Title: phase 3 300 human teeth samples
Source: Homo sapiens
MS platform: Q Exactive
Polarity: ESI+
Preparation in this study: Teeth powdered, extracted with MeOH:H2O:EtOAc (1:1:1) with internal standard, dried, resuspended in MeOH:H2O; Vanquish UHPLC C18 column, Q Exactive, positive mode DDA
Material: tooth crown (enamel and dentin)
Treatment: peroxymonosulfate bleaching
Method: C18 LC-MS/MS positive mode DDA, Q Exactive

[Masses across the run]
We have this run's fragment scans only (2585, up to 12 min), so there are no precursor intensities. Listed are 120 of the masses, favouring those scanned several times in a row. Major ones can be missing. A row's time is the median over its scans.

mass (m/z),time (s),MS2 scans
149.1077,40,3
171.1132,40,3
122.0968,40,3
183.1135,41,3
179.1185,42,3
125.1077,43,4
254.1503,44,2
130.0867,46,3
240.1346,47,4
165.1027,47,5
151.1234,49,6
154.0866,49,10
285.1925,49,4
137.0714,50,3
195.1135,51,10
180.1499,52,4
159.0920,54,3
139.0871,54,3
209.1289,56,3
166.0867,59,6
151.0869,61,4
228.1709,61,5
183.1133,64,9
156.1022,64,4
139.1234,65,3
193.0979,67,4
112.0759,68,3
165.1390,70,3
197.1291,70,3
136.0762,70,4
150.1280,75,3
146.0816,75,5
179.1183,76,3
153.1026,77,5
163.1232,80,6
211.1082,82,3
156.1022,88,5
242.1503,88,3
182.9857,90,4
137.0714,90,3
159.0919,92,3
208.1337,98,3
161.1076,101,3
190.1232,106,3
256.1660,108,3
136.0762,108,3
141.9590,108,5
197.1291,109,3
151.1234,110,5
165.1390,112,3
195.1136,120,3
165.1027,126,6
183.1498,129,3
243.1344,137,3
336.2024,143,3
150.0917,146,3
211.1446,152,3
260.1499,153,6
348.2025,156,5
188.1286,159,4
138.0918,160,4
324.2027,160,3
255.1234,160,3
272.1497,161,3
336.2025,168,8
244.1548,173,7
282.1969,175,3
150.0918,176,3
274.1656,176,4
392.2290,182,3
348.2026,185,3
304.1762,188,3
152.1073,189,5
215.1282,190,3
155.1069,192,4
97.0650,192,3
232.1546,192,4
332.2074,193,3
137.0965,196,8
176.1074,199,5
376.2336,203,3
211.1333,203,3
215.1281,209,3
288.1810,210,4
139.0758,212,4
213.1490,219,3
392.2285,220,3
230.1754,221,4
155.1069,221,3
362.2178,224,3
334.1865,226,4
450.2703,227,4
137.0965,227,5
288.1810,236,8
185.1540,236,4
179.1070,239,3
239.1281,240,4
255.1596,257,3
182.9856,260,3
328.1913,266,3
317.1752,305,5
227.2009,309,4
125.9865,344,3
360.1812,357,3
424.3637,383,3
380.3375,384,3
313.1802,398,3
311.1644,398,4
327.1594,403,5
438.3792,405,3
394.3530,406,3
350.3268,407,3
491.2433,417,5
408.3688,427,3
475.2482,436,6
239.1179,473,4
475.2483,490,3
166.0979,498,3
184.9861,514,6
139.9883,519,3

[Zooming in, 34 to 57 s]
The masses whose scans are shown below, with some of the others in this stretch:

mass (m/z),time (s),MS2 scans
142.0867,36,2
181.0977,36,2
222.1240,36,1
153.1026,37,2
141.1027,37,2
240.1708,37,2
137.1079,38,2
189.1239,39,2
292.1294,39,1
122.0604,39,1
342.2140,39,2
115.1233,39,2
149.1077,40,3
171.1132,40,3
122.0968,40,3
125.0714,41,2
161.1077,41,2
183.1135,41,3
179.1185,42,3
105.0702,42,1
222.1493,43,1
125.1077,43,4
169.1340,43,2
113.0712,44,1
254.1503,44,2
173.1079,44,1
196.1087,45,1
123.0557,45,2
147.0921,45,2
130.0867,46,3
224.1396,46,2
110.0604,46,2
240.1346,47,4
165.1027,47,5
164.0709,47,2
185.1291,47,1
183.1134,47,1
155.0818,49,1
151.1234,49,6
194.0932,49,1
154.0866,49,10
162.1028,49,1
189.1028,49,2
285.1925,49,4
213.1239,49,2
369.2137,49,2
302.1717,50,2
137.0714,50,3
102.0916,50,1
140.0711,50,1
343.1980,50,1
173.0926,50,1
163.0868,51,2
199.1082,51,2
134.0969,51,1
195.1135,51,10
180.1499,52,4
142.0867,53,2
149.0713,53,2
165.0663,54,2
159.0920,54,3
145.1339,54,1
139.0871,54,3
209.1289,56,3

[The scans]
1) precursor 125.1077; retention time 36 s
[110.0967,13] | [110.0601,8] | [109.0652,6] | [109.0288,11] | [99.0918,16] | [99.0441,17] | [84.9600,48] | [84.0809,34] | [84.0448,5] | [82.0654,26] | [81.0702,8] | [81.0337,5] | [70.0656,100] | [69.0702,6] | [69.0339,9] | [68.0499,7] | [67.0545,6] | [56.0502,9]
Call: Ion formula C7H13N2+; adduct and structure open. Estimated probability 0.92.
Assigned peaks:
- 56.0502 C3H6N+ (loss of C4H7N)
- 67.0545 C5H7+ (loss of C2H6N2)
- 68.0499 C4H6N+ (loss of C3H7N)
- 69.0702 C5H9+ (loss of C2H4N2)
- 70.0656 C4H8N+ (loss of C3H5N)
- 81.0702 C6H9+ (loss of CH4N2)
- 82.0654 C5H8N+ (loss of C2H5N)
- 84.0809 C5H10N+ (loss of C2H3N)
- 99.0918 C5H11N2+ (loss of C2H2)

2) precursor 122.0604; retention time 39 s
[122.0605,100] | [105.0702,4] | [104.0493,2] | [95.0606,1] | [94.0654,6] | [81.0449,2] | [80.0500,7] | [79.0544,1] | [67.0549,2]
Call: Ion formula C7H8NO+; adduct and structure open. Estimated probability 1.00.
Assigned peaks:
- 67.0549 C5H7+ (loss of C2HNO)
- 79.0544 C6H7+ (loss of HNCO)
- 80.0500 C5H6N+ (loss of C2H2O)
- 94.0654 C6H8N+ (loss of CO)
- 104.0493 C7H6N+ (loss of H2O)
- 122.0605 C7H8NO+ precursor

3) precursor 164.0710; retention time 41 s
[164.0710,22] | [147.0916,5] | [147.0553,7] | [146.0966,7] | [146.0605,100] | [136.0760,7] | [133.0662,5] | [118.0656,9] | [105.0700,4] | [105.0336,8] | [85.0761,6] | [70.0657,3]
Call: Ion formula C9H10NO2+; adduct and structure open. Estimated probability 1.00.
Assigned peaks:
- 105.0336 C7H5O+ (loss of C2H5NO)
- 118.0656 C8H8N+ (loss of CH2O2)
- 136.0760 C8H10NO+ (loss of CO)
- 146.0605 C9H8NO+ (loss of H2O)
- 164.0710 C9H10NO2+ precursor

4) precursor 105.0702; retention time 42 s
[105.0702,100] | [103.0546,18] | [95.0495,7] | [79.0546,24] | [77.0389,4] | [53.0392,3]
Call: Ion formula C8H9+; adduct and structure open. Estimated probability 1.00.
Assigned peaks:
- 53.0392 C4H5+ (loss of C4H4)
- 77.0389 C6H5+ (loss of C2H4)
- 79.0546 C6H7+ (loss of C2H2)
- 105.0702 C8H9+ precursor

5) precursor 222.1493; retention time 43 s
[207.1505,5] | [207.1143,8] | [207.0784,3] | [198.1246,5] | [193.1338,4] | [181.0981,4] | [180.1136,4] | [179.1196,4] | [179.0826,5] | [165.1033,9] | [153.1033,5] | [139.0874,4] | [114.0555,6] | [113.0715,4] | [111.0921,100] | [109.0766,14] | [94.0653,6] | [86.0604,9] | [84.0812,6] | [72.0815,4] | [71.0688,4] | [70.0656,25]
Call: Ion formula probably C13H20NO2+. Some main peaks are unassigned, so the spectrum may be mixed.

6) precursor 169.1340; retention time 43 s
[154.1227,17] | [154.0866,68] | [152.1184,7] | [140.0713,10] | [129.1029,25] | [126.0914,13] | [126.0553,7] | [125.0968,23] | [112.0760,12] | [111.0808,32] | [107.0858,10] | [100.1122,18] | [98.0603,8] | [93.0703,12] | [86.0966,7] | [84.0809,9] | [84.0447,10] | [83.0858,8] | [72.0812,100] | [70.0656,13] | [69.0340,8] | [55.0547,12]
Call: Ion C9H17N2O+, likely [M+H]+ of C9H16N2O; structure open. Estimated probability 0.85.
Assigned peaks:
- 55.0547 C4H7+
- 69.0340 C4H5O+
- 70.0656 C4H8N+ (loss of C5H9NO)
- 72.0812 C4H10N+ (loss of C5H7NO)
- 83.0858 C6H11+ (loss of C3H6N2O)
- 84.0447 C4H6NO+ (loss of C5H11N)
- 84.0809 C5H10N+ (loss of C4H7NO)
- 86.0966 C5H12N+ (loss of C4H5NO)
- 93.0703 C7H9+ (loss of C2H8N2O)
- 98.0603 C5H8NO+ (loss of C4H9N)
- 100.1122 C6H14N+ (loss of C3H3NO)
- 107.0858 C8H11+ (loss of CH6N2O)
- 111.0808 C7H11O+ (loss of C2H6N2)
- 112.0760 C6H10NO+ (loss of C3H7N)
- 125.0968 C8H13O+ (loss of CH4N2)
- 126.0914 C7H12NO+ (loss of C2H5N)
- 129.1029 C6H13N2O+ (loss of C3H4)

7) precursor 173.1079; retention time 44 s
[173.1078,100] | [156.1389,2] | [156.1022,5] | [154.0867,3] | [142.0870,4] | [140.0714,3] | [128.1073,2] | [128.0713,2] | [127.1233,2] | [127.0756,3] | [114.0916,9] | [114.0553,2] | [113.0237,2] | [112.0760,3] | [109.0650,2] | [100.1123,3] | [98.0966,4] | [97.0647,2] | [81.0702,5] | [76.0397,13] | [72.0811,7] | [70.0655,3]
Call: Ion formula probably C11H13N2+. Possibly formed in the source.

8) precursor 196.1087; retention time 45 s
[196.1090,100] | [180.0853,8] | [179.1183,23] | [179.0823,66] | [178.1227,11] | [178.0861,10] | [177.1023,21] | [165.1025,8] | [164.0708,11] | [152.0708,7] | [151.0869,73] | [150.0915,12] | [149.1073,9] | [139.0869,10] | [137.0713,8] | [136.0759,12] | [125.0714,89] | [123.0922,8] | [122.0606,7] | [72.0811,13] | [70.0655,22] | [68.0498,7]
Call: Ion formula probably C9H14N3O2+. Estimated probability 0.89.
Assigned peaks:
- 68.0498 C4H6N+
- 70.0655 C4H8N+
- 72.0811 C4H10N+
- 122.0606 C7H8NO+ (loss of C2H6N2O)
- 125.0714 C6H9N2O+ (loss of C3H5NO)
- 136.0759 C8H10NO+ (loss of CH4N2O)
- 137.0713 C7H9N2O+ (loss of C2H5NO)
- 139.0869 C7H11N2O+ (loss of C2H3NO)
- 151.0869 C8H11N2O+ (loss of CH3NO)
- 152.0708 C8H10NO2+ (loss of CH4N2)
- 179.0823 C9H11N2O2+ (loss of NH3)
- 196.1090 C9H14N3O2+ precursor

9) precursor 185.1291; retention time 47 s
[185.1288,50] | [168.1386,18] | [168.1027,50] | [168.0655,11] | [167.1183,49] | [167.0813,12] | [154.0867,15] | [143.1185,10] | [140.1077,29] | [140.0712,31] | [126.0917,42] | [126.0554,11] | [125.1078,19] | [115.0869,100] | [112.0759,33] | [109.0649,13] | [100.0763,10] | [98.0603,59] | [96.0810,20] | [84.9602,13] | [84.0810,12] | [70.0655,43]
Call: Ion formula C9H17N2O2+; adduct and structure open. Estimated probability 0.98.
Assigned peaks:
- 70.0655 C4H8N+
- 84.0810 C5H10N+
- 96.0810 C6H10N+ (loss of C3H7NO2)
- 98.0603 C5H8NO+ (loss of C4H9NO)
- 100.0763 C5H10NO+ (loss of C4H7NO)
- 109.0649 C7H9O+ (loss of C2H8N2O)
- 112.0759 C6H10NO+ (loss of C3H7NO)
- 115.0869 C5H11N2O+ (loss of C4H6O)
- 125.1078 C7H13N2+ (loss of C2H4O2)
- 126.0554 C6H8NO2+ (loss of C3H9N)
- 126.0917 C7H12NO+ (loss of C2H5NO)
- 140.0712 C7H10NO2+ (loss of C2H7N)
- 140.1077 C8H14NO+ (loss of CH3NO)
- 143.1185 C7H15N2O+ (loss of C2H2O)
- 154.0867 C8H12NO2+ (loss of CH5N)
- 167.1183 C9H15N2O+ (loss of H2O)
- 168.1027 C9H14NO2+ (loss of NH3)
- 185.1288 C9H17N2O2+ precursor

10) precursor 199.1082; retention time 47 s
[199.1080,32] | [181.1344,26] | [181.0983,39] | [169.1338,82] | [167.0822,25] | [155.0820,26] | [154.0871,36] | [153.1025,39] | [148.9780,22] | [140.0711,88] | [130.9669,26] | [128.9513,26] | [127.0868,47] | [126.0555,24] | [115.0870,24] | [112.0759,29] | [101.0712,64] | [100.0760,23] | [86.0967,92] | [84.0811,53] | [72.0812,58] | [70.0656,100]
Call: Ion C9H15N2O3+, likely [M+H]+ of C9H14N2O3; structure open. Estimated probability 0.71.
Assigned peaks:
- 70.0656 C4H8N+
- 72.0812 C4H10N+
- 84.0811 C5H10N+
- 86.0967 C5H12N+
- 100.0760 C5H10NO+ (loss of C4H5NO2)
- 101.0712 C4H9N2O+ (loss of C5H6O2)
- 112.0759 C6H10NO+ (loss of C3H5NO2)
- 115.0870 C5H11N2O+ (loss of C4H4O2)
- 126.0555 C6H8NO2+ (loss of C3H7NO)
- 127.0868 C6H11N2O+ (loss of C3H4O2)
- 140.0711 C7H10NO2+ (loss of C2H5NO)
- 153.1025 C8H13N2O+ (loss of CH2O2)
- 154.0871 C8H12NO2+ (loss of CH3NO)
- 155.0820 C7H11N2O2+ (loss of C2H4O)
- 167.0822 C8H11N2O2+ (loss of CH4O)
- 181.0983 C9H13N2O2+ (loss of H2O)
- 199.1080 C9H15N2O3+ precursor

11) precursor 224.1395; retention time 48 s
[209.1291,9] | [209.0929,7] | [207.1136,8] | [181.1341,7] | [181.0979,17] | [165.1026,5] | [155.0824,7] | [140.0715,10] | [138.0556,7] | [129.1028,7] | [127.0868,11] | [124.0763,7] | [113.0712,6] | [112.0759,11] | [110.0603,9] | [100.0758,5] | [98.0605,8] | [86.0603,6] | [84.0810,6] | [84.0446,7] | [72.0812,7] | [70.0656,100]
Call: Ion formula C11H18N3O2+; adduct and structure open. Estimated probability 0.91.
Assigned peaks:
- 70.0656 C4H8N+
- 72.0812 C4H10N+
- 84.0446 C4H6NO+
- 84.0810 C5H10N+
- 86.0603 C4H8NO+
- 98.0605 C5H8NO+
- 100.0758 C5H10NO+
- 110.0603 C6H8NO+
- 112.0759 C6H10NO+
- 113.0712 C5H9N2O+
- 124.0763 C7H10NO+
- 127.0868 C6H11N2O+ (loss of C5H7NO)
- 129.1028 C6H13N2O+ (loss of C5H5NO)
- 138.0556 C7H8NO2+ (loss of C4H10N2)
- 140.0715 C7H10NO2+ (loss of C4H8N2)
- 155.0824 C7H11N2O2+ (loss of C4H7N)
- 165.1026 C9H13N2O+ (loss of C2H5NO)
- 181.0979 C9H13N2O2+ (loss of C2H5N)
- 181.1341 C10H17N2O+ (loss of HNCO)
- 207.1136 C11H15N2O2+ (loss of NH3)

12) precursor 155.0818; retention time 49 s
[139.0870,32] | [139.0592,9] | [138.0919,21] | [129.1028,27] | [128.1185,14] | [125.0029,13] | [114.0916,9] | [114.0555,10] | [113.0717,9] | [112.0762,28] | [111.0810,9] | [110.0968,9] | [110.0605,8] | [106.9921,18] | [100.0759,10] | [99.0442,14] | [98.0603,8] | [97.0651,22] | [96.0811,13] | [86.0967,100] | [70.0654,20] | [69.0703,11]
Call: Ion formula probably C7H11N2O2+. Possibly formed in the source. Some main peaks are unassigned, so the spectrum may be mixed.

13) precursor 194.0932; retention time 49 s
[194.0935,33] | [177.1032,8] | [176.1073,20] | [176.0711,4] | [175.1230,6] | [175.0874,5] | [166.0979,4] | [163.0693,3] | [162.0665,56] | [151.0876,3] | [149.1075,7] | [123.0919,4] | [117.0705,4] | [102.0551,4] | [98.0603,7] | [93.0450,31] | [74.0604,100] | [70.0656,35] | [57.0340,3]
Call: Losses from the precursor: CH4O to 162.0665. Candidate ion formulas, none certain: C9H12N3O2+ 0.56. If C9H12N3O2+: peaks explained: 166.0979 C8H12N3O+, 162.0665 C8H8N3O+, 102.0551 C4H8NO2+, 98.0603 C5H8NO+, 93.0450 C5H5N2+, 74.0604 C3H8NO+, 70.0656 C4H8N+. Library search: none.

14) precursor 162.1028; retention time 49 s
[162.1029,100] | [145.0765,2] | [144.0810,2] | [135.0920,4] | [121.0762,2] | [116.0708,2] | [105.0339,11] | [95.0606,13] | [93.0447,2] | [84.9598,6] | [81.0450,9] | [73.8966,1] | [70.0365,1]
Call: Ion formula C9H12N3+; adduct and structure open. Estimated probability 0.97.
Assigned peaks:
- 81.0450 C4H5N2+ (loss of C5H7N)
- 93.0447 C5H5N2+ (loss of C4H7N)
- 95.0606 C5H7N2+ (loss of C4H5N)
- 121.0762 C7H9N2+ (loss of C2H3N)
- 135.0920 C8H11N2+ (loss of HCN)
- 145.0765 C9H9N2+ (loss of NH3)
- 162.1029 C9H12N3+ precursor

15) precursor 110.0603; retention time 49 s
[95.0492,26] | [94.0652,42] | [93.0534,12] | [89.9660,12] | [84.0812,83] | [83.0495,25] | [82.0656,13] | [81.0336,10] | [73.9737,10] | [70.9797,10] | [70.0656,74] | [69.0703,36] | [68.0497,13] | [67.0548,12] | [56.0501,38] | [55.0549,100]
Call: Ion formula C6H8NO+; adduct and structure open. Estimated probability 1.00.
Assigned peaks:
- 55.0549 C4H7+ (loss of C2HNO)
- 56.0501 C3H6N+ (loss of C3H2O)
- 67.0548 C5H7+ (loss of HNCO)
- 68.0497 C4H6N+ (loss of C2H2O)
- 81.0336 C5H5O+ (loss of CH3N)
- 82.0656 C5H8N+ (loss of CO)
- 83.0495 C5H7O+ (loss of HCN)

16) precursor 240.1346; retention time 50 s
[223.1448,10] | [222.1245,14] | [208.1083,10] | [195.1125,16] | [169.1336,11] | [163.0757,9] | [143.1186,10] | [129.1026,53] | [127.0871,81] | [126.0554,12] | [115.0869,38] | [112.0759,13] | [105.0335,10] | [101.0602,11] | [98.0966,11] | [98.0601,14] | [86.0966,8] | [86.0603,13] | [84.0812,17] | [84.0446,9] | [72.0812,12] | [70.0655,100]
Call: Ion C11H18N3O3+, likely [M+H]+ of C11H17N3O3; structure open. Estimated probability 0.73.
Assigned peaks:
- 70.0655 C4H8N+
- 72.0812 C4H10N+
- 84.0446 C4H6NO+
- 84.0812 C5H10N+
- 86.0603 C4H8NO+
- 86.0966 C5H12N+
- 98.0601 C5H8NO+
- 98.0966 C6H12N+
- 101.0602 C5H9O2+
- 105.0335 C7H5O+
- 112.0759 C6H10NO+
- 115.0869 C5H11N2O+
- 126.0554 C6H8NO2+
- 127.0871 C6H11N2O+
- 129.1026 C6H13N2O+
- 143.1186 C7H15N2O+ (loss of C4H3NO2)
- 163.0757 C10H11O2+ (loss of CH7N3O)
- 169.1336 C9H17N2O+ (loss of C2HNO2)
- 195.1125 C10H15N2O2+ (loss of CH3NO)
- 208.1083 C10H14N3O2+ (loss of CH4O)
- 222.1245 C11H16N3O2+ (loss of H2O)
Chance of each structure for C11H17N3O3 [M+H]+:
- O=C1CCC(C(=O)NCC(=O)N2CCCC2)N1, p=20%
- not listed, p=80%

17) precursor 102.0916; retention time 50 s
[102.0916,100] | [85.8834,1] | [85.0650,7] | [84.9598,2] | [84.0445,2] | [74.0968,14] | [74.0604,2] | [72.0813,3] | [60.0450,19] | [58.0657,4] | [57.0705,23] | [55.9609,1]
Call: Ion formula C5H12NO+; adduct and structure open. Estimated probability 1.00.
Assigned peaks:
- 57.0705 C4H9+ (loss of CH3NO)
- 58.0657 C3H8N+ (loss of C2H4O)
- 60.0450 C2H6NO+ (loss of C3H6)
- 72.0813 C4H10N+ (loss of CH2O)
- 74.0604 C3H8NO+ (loss of C2H4)
- 74.0968 C4H12N+ (loss of CO)
- 85.0650 C5H9O+ (loss of NH3)
- 102.0916 C5H12NO+ precursor

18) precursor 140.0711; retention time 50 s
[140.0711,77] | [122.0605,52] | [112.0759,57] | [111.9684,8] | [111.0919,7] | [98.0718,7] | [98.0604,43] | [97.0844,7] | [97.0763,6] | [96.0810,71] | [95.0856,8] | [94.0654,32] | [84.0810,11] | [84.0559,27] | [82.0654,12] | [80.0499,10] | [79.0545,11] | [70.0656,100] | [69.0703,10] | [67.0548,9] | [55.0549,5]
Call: Ion formula C7H10NO2+; adduct and structure open. Estimated probability 0.99.
Assigned peaks:
- 55.0549 C4H7+ (loss of C3H3NO2)
- 67.0548 C5H7+ (loss of C2H3NO2)
- 69.0703 C5H9+ (loss of C2HNO2)
- 70.0656 C4H8N+ (loss of C3H2O2)
- 79.0545 C6H7+ (loss of CH3NO2)
- 80.0499 C5H6N+ (loss of C2H4O2)
- 82.0654 C5H8N+ (loss of C2H2O2)
- 84.0810 C5H10N+ (loss of C2O2)
- 94.0654 C6H8N+ (loss of CH2O2)
- 96.0810 C6H10N+ (loss of CO2)
- 98.0604 C5H8NO+ (loss of C2H2O)
- 112.0759 C6H10NO+ (loss of CO)
- 122.0605 C7H8NO+ (loss of H2O)
- 140.0711 C7H10NO2+ precursor

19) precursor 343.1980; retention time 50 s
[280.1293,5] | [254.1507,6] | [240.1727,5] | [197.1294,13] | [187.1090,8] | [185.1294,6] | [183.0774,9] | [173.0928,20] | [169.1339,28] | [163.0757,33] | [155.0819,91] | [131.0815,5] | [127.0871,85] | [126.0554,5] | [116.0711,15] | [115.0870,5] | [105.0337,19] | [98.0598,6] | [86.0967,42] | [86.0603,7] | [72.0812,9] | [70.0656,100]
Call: Ion C15H27N4O5+, likely [M+H]+ of C15H26N4O5; structure open. Estimated probability 0.94. Likely class: Polypeptides.
Assigned peaks:
- 70.0656 C4H8N+
- 72.0812 C4H10N+
- 86.0603 C4H8NO+
- 86.0967 C5H12N+
- 98.0598 C5H8NO+
- 105.0337 C7H5O+
- 115.0870 C5H11N2O+
- 116.0711 C5H10NO2+
- 126.0554 C6H8NO2+
- 127.0871 C6H11N2O+
- 131.0815 C5H11N2O2+
- 155.0819 C7H11N2O2+
- 163.0757 C10H11O2+
- 169.1339 C9H17N2O+
- 173.0928 C7H13N2O3+
- 183.0774 C8H11N2O3+
- 185.1294 C9H17N2O2+
- 187.1090 C8H15N2O3+
- 197.1294 C10H17N2O2+
- 254.1507 C12H20N3O3+ (loss of C3H7NO2)
- 280.1293 C13H18N3O4+

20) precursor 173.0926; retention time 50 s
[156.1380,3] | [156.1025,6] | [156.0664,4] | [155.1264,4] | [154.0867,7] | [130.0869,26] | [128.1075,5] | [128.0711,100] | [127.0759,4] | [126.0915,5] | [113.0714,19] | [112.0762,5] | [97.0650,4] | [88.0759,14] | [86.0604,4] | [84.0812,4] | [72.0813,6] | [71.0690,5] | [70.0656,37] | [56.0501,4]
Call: Ion C7H13N2O3+, likely [M+H]+ of C7H12N2O3; structure open. Estimated probability 0.97. Likely class: Carboxylic acids and derivatives.
Assigned peaks:
- 70.0656 C4H8N+
- 72.0813 C4H10N+
- 84.0812 C5H10N+ (loss of C2H3NO3)
- 86.0604 C4H8NO+ (loss of C3H5NO2)
- 88.0759 C4H10NO+ (loss of C3H3NO2)
- 112.0762 C6H10NO+ (loss of CH3NO2)
- 113.0714 C5H9N2O+ (loss of C2H4O2)
- 128.0711 C6H10NO2+ (loss of CH3NO)
- 130.0869 C6H12NO2+ (loss of HNCO)
- 156.0664 C7H10NO3+ (loss of NH3)
Chance of each structure for C7H12N2O3 [M+H]+:
- methyl (2S)-1-carbamoylpyrrolidine-2-carboxylate, COC(=O)C1CCCN1C(N)=O, p=37%
- not listed, p=63%

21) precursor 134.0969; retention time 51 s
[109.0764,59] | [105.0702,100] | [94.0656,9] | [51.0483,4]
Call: Ion formula C9H12N+; adduct and structure open. Estimated probability 0.96.
Assigned peaks:
- 94.0656 C6H8N+ (loss of C3H4)
- 105.0702 C8H9+ (loss of CH3N)

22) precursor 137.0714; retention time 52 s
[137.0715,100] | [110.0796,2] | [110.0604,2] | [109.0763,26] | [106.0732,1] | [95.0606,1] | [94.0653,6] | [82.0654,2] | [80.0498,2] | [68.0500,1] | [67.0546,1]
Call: Ion formula C7H9N2O+; adduct and structure open. Estimated probability 1.00.
Assigned peaks:
- 68.0500 C4H6N+ (loss of C3H3NO)
- 80.0498 C5H6N+ (loss of C2H3NO)
- 82.0654 C5H8N+ (loss of C2HNO)
- 94.0653 C6H8N+ (loss of HNCO)
- 95.0606 C5H7N2+ (loss of C2H2O)
- 109.0763 C6H9N2+ (loss of CO)
- 110.0604 C6H8NO+ (loss of HCN)
- 137.0715 C7H9N2O+ precursor

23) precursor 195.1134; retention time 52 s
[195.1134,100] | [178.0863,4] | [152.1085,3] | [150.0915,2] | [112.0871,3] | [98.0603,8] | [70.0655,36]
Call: [M+H]+ of C10H14N2O2; a weak lead is O=C1C2CCCN2C(=O)C2CCCN12 or something close to it. Estimated probability 0.51.
Assigned peaks:
- 70.0655 C4H8N+
- 98.0603 C5H8NO+ (loss of C5H7NO)
- 150.0915 C9H12NO+ (loss of CH3NO)
- 178.0863 C10H12NO2+ (loss of NH3)
- 195.1134 C10H15N2O2+ precursor

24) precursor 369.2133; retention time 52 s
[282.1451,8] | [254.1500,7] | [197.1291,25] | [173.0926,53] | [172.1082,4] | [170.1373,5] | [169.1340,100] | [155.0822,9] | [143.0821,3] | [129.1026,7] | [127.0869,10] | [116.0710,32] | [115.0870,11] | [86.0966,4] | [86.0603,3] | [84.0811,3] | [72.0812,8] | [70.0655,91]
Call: Likely Pro-Val-Gly-Pro, CC(C)C(NC(=O)C1CCCN1)C(=O)NCC(=O)N1CCCC1C(=O)O or a close isomer (C17H28N4O5, [M+H]+). Estimated probability 0.73. Likely class: Polypeptides.
Assigned peaks:
- 70.0655 C4H8N+
- 72.0812 C4H10N+
- 115.0870 C5H11N2O+
- 116.0710 C5H10NO2+
- 127.0869 C6H11N2O+
- 129.1026 C6H13N2O+
- 155.0822 C7H11N2O2+
- 169.1340 C9H17N2O+
- 173.0926 C7H13N2O3+
- 197.1291 C10H17N2O2+
- 254.1500 C12H20N3O3+
- 282.1451 C13H20N3O4+ (loss of C4H9NO)

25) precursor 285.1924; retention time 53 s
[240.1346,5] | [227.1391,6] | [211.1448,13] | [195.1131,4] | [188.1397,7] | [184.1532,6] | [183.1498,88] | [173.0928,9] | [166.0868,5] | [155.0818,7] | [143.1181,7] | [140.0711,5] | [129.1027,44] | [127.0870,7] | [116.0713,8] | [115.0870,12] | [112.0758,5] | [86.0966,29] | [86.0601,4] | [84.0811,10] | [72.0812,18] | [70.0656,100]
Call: C13H24N4O3, [M+H]+: Melanostatin or an isomer (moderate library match). CC(C)CC(NC(=O)C1CCCN1)C(=O)NCC(N)=O.
Assigned peaks:
- 70.0656 C4H8N+
- 86.0966 C5H12N+
- 143.1181 C7H15N2O+
- 183.1498 C10H19N2O+
- 188.1397 C8H18N3O2+ (loss of C5H7NO)
- 211.1448 C11H19N2O2+ (loss of C2H6N2O)

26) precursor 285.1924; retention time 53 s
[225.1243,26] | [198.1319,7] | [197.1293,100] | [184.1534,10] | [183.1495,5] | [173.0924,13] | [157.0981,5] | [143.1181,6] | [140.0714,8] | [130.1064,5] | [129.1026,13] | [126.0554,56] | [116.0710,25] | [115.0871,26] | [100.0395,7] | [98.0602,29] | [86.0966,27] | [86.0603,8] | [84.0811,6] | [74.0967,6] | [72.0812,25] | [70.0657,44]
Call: [M+H]+ of C13H24N4O3; a weak lead is Melanocyte-inhibiting factor, CC(C)CC(NC(=O)C1CCCN1)C(=O)NCC(N)=O or something close to it. This scan alone may not settle the call. Estimated probability 0.66.
Assigned peaks:
- 70.0657 C4H8N+
- 72.0812 C4H10N+
- 74.0967 C4H12N+
- 84.0811 C5H10N+
- 86.0603 C4H8NO+
- 86.0966 C5H12N+
- 98.0602 C5H8NO+
- 100.0395 C4H6NO2+
- 115.0871 C5H11N2O+
- 116.0710 C5H10NO2+
- 126.0554 C6H8NO2+
- 129.1026 C6H13N2O+
- 140.0714 C7H10NO2+
- 143.1181 C7H15N2O+
- 157.0981 C7H13N2O2+
- 173.0924 C7H13N2O3+
- 183.1495 C10H19N2O+
- 197.1293 C10H17N2O2+ (loss of C3H8N2O)
- 225.1243 C11H17N2O3+ (loss of C2H8N2)
Chance of each structure for C13H24N4O3 [M+H]+:
- Melanocyte-inhibiting factor, CC(C)CC(NC(=O)C1CCCN1)C(=O)NCC(N)=O, p=19%
- not listed, p=81%

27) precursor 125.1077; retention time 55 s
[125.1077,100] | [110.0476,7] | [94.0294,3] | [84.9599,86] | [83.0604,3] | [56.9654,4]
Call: Ion formula probably C7H13N2+. This scan alone may not settle the call.

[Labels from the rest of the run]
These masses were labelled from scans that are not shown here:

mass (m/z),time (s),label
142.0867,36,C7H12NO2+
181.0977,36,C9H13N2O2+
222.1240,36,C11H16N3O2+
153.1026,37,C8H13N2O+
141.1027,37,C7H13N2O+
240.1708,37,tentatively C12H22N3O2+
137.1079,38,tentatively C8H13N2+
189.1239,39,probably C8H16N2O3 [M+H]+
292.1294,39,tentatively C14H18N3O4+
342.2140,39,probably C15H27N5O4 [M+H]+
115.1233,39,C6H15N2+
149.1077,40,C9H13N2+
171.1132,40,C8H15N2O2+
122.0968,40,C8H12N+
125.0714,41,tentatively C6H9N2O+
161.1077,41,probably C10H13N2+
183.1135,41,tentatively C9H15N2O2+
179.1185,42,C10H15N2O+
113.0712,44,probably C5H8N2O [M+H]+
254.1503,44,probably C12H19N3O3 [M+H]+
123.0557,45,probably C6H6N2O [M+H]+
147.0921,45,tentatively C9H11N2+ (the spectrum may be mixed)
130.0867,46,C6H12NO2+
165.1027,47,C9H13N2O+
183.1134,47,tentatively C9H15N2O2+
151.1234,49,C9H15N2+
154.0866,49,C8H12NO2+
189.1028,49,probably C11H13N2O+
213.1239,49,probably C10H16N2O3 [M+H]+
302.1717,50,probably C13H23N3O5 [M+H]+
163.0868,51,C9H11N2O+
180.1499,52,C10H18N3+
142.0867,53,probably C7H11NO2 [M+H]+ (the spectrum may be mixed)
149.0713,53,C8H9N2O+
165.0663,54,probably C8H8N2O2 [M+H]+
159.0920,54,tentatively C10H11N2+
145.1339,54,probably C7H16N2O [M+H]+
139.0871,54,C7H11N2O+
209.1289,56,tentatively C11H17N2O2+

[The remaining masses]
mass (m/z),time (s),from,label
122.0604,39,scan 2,C7H8NO+
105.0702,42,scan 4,C8H9+
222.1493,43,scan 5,tentatively C13H20NO2+ (the spectrum may be mixed)
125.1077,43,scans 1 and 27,C7H13N2+
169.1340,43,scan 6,probably C9H16N2O [M+H]+
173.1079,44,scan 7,tentatively C11H13N2+
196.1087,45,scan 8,tentatively C9H14N3O2+
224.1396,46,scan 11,C11H18N3O2+
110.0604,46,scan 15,C6H8NO+
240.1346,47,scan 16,probably C11H17N3O3 [M+H]+
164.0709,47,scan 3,C9H10NO2+
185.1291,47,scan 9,C9H17N2O2+
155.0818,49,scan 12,tentatively C7H11N2O2+ (the spectrum may be mixed)
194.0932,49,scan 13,unassigned
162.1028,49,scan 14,C9H12N3+
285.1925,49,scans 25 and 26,"tentatively Melanostatin or an isomer, C13H24N4O3 [M+H]+"
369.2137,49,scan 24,"likely Pro-Val-Gly-Pro or an isomer, C17H28N4O5 [M+H]+"
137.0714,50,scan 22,C7H9N2O+
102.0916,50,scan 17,C5H12NO+
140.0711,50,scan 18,C7H10NO2+
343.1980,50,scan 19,probably C15H26N4O5 [M+H]+
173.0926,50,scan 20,probably C7H12N2O3 [M+H]+
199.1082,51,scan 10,probably C9H14N2O3 [M+H]+
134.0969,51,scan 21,C9H12N+
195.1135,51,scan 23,"tentatively O=C1C2CCCN2C(=O)C2CCCN12 or an isomer, C10H14N2O2 [M+H]+"